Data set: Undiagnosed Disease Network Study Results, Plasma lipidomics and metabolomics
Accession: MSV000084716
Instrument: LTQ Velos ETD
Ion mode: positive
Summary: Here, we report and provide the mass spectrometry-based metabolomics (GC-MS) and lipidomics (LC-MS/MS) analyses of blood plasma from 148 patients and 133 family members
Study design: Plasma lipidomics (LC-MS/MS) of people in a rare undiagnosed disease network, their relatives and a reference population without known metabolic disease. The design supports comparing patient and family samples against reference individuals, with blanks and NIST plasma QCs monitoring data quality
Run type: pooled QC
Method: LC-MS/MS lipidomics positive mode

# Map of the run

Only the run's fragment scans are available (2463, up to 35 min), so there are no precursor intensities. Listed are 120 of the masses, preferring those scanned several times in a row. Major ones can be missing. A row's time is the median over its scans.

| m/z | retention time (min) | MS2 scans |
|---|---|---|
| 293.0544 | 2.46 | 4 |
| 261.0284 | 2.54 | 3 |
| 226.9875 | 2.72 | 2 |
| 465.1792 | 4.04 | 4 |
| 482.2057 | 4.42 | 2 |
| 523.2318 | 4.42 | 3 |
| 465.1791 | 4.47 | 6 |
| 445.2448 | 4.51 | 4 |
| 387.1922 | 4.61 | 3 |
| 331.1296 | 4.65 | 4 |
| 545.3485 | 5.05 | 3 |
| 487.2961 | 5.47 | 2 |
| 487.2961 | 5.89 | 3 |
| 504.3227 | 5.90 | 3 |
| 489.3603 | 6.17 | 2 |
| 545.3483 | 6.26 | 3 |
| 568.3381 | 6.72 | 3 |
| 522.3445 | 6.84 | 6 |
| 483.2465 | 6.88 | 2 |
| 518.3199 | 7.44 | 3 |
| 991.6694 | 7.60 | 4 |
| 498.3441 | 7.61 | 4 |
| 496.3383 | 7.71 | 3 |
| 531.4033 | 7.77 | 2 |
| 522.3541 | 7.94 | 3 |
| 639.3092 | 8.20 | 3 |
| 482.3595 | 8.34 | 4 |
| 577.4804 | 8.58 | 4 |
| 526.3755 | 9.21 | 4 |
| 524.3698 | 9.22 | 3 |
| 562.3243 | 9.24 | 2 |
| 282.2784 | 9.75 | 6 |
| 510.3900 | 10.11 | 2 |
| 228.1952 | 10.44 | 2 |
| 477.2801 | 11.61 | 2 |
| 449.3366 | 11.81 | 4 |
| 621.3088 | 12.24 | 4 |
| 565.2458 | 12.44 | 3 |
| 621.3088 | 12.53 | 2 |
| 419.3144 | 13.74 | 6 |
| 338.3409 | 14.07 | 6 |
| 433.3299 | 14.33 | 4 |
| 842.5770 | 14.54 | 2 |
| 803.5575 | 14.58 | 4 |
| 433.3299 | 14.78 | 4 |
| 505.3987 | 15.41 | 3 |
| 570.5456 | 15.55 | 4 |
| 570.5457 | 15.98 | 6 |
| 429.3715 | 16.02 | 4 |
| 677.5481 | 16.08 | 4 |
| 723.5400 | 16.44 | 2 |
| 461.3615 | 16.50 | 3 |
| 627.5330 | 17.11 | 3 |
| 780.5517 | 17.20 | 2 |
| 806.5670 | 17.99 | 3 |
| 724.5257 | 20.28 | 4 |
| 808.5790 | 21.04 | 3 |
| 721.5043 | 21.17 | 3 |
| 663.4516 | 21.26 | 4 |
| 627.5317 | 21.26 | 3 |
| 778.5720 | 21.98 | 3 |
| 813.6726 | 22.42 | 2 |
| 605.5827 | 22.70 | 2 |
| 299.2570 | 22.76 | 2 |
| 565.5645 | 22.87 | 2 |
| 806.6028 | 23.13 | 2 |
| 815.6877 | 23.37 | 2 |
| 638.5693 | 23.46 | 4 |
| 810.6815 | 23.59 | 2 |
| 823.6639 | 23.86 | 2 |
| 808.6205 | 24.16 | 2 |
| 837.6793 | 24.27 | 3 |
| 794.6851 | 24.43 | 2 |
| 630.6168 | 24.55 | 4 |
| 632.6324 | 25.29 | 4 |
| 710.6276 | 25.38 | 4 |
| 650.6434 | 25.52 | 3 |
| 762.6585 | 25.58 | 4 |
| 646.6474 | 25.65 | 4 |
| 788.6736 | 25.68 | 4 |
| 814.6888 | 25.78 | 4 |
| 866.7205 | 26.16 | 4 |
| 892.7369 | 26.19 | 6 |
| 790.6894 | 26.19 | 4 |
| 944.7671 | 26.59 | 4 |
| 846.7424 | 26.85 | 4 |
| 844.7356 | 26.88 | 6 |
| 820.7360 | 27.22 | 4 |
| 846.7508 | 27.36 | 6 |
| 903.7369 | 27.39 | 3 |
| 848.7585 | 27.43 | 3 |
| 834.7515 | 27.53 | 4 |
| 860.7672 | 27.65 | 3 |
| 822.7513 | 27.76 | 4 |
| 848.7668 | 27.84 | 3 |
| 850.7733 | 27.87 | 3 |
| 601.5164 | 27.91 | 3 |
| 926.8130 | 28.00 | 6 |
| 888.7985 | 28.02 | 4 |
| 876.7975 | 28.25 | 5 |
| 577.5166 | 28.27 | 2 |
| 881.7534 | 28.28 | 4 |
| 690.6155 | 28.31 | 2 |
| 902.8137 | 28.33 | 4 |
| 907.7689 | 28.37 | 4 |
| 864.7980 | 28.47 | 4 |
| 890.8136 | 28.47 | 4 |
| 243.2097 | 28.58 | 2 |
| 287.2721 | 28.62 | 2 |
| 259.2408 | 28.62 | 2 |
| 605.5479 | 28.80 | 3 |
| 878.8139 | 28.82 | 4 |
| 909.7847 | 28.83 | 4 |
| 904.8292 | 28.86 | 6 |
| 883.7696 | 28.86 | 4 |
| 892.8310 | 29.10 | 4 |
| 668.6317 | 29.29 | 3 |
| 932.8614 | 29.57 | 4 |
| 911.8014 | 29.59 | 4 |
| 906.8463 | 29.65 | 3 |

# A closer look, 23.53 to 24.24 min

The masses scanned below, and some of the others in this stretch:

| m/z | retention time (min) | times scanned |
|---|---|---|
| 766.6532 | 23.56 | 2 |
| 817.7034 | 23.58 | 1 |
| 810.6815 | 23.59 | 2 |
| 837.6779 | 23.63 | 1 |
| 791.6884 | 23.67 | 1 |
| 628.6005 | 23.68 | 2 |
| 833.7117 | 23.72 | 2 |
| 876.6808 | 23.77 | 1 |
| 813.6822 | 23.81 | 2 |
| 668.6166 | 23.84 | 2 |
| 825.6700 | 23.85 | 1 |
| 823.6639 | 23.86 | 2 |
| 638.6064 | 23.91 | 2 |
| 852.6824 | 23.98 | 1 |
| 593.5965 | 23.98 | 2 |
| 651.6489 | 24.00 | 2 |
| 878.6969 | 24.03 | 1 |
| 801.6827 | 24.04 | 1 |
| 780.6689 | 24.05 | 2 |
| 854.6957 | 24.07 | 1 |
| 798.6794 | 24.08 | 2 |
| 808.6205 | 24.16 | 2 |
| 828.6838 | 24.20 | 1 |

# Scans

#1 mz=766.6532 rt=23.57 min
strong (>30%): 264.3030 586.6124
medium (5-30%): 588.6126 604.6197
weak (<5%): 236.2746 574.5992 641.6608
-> Composition C46H88NO7+; not identified further. This scan alone may not settle the call.

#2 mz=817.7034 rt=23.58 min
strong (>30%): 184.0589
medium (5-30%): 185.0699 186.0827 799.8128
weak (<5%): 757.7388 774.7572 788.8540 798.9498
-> Best ion formula, uncertain: C47H96N2O6P+. The selected precursor is its M+2 isotope peak.

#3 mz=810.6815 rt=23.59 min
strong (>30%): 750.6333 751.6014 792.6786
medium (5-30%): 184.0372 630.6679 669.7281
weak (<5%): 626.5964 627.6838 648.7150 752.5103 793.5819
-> Best ion formula, uncertain: C48H92NO8+. This scan alone may not settle the call.

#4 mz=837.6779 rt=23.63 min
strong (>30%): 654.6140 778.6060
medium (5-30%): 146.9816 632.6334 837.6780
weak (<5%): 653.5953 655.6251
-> Likely the lipid SM 42:1;O2 (C47H95N2O6P, [M+Na]+).
Fragment ions: 837.6780 C47H95N2NaO6P+ (precursor); 778.6060 C44H86NNaO6P+ (C3H9N lost); 654.6140 C42H81NNaO2+ (C5H14NO4P lost); 632.6334 C42H82NO2+; 146.9816 C2H5NaO4P+

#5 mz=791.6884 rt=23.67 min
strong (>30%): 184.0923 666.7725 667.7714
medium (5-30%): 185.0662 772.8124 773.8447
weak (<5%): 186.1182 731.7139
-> Best ion formula, uncertain: C45H94N2O6P+. The selected precursor is its M+2 isotope peak.

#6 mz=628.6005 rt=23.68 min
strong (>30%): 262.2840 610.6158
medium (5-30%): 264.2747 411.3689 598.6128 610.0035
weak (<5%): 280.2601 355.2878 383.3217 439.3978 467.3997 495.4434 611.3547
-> Composition C42H78NO2+; not identified further. This scan alone may not settle the call. Much of the strong signal is not assigned to this ion.

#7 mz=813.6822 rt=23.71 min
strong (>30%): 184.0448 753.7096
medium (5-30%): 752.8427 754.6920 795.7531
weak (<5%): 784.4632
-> Composition C47H94N2O6P+; not identified further. This scan alone may not settle the call.

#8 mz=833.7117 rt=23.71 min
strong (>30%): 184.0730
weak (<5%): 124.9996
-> Likely formula C47H97N2O7P ([M+H]+, ion C47H98N2O7P+). This scan alone may not settle the call.
Fragment ions: 184.0730 C5H15NO4P+

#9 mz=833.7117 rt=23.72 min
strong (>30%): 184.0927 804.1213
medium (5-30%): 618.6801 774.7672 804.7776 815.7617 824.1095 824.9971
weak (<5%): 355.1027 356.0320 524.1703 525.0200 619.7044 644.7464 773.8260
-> Best ion formula, uncertain: C47H98N2O7P+. This scan alone may not settle the call.

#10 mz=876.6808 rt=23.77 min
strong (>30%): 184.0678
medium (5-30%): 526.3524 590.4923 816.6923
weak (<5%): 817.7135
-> Best ion formula, uncertain: C52H95NO7P+. This scan alone may not settle the call. Much of the strong signal is not assigned to this ion.

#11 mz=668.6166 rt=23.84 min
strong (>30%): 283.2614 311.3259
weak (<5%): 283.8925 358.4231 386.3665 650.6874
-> Composition C41H82NO5+; not identified further. This scan alone may not settle the call.

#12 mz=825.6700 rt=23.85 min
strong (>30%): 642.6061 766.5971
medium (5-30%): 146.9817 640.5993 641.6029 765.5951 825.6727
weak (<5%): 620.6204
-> A weak lead: SM 41:1;O2, C46H93N2O6P, [M+Na]+. The selected precursor is its M+2 isotope peak.

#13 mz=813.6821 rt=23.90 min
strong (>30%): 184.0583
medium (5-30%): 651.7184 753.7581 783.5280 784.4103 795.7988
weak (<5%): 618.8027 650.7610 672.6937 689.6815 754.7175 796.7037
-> Composition C47H94N2O6P+; not identified further. This scan alone may not settle the call. Much of the strong signal is not assigned to this ion.

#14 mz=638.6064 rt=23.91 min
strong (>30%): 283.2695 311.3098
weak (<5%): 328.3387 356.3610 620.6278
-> Best ion formula, uncertain: C40H80NO4+. This scan alone may not settle the call. Much of the strong signal is not assigned to this ion.

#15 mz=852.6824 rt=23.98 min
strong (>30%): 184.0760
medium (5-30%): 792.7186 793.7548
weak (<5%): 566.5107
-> Likely the lipid PC O-42:4 (C50H94NO7P, [M+H]+).
Fragment ions: 184.0760 C12H10NO+

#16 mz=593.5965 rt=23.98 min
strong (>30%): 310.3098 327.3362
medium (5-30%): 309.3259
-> [M+H]+ of C38H76N2O2; probably CCCCCCCCCCCCCCCCCC(=O)NCCNC(=O)CCCCCCCCCCCCCCCCC or a near isomer.
Fragment ions: 327.3362 C20H43N2O+; 310.3098 C20H40NO+; 309.3259 C20H41N2+

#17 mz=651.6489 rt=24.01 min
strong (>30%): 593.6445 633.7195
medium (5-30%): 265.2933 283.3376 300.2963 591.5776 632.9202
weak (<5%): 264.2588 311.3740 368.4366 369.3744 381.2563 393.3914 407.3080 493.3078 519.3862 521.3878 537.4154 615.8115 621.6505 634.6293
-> Likely inorganic or metal-containing ion. This scan alone may not settle the call.

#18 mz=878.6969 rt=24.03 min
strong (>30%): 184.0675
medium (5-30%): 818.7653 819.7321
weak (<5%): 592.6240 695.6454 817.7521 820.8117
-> Best ion formula, uncertain: C52H97NO7P+. Much of the strong signal is not assigned to this ion.

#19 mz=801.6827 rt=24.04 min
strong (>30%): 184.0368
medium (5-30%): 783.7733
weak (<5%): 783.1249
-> Best ion formula, uncertain: C46H94N2O6P+. This scan alone may not settle the call.
Fragment ions: 184.0368 C4H11NO5P+

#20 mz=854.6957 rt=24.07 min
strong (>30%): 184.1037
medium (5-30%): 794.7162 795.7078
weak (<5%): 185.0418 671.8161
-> Best ion formula, uncertain: C50H97NO7P+. This scan alone may not settle the call. Much of the strong signal is not assigned to this ion.

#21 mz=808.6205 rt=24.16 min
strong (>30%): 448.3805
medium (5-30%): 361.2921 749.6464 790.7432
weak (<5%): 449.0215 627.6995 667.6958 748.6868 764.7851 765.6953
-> Composition C47H87NO7P+; not identified further. This scan alone may not settle the call.

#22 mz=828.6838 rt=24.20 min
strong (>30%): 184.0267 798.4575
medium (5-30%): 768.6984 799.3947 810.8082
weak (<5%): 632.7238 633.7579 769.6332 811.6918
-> Best ion formula, uncertain: C48H95NO7P+. This scan alone may not settle the call.

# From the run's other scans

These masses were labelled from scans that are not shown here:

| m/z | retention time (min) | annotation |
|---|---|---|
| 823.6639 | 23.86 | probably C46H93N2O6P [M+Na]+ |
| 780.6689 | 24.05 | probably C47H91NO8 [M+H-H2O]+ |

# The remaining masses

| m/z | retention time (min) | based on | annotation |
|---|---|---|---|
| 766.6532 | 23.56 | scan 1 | probably C46H88NO7+ |
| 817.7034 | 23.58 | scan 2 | perhaps an isotope peak of C47H96N2O6P+ |
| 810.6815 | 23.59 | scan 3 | tentatively C48H92NO8+ |
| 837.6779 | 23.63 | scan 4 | likely SM 42:1;O2, C47H95N2O6P [M+Na]+ |
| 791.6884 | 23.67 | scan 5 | perhaps an isotope peak of C45H94N2O6P+ |
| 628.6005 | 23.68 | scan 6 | probably C42H78NO2+ (the spectrum may be mixed) |
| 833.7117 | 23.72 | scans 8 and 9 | probably C47H97N2O7P [M+H]+ |
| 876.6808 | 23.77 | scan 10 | tentatively C52H95NO7P+ (the spectrum may be mixed) |
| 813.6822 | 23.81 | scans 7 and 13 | probably C47H94N2O6P+ |
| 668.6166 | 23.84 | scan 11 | probably C41H82NO5+ |
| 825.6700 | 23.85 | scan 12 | perhaps an isotope peak of C46H93N2NaO6P+ |
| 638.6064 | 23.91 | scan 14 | tentatively C40H80NO4+ (the spectrum may be mixed) |
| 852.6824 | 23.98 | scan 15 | likely PC O-42:4, C50H94NO7P [M+H]+ |
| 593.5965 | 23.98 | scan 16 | likely CCCCCCCCCCCCCCCCCC(=O)NCCNC(=O)CCCCCCCCCCCCCCCCC or an isomer, C38H76N2O2 [M+H]+, usually a lab contaminant |
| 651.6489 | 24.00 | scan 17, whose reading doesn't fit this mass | unknown |
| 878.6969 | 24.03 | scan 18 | tentatively C52H97NO7P+ (the spectrum may be mixed) |
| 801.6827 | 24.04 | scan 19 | tentatively C46H94N2O6P+ |
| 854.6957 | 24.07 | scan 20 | tentatively C50H97NO7P+ (the spectrum may be mixed) |
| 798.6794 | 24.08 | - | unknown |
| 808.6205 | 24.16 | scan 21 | probably C47H87NO7P+ |
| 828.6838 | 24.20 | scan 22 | tentatively C48H95NO7P+ |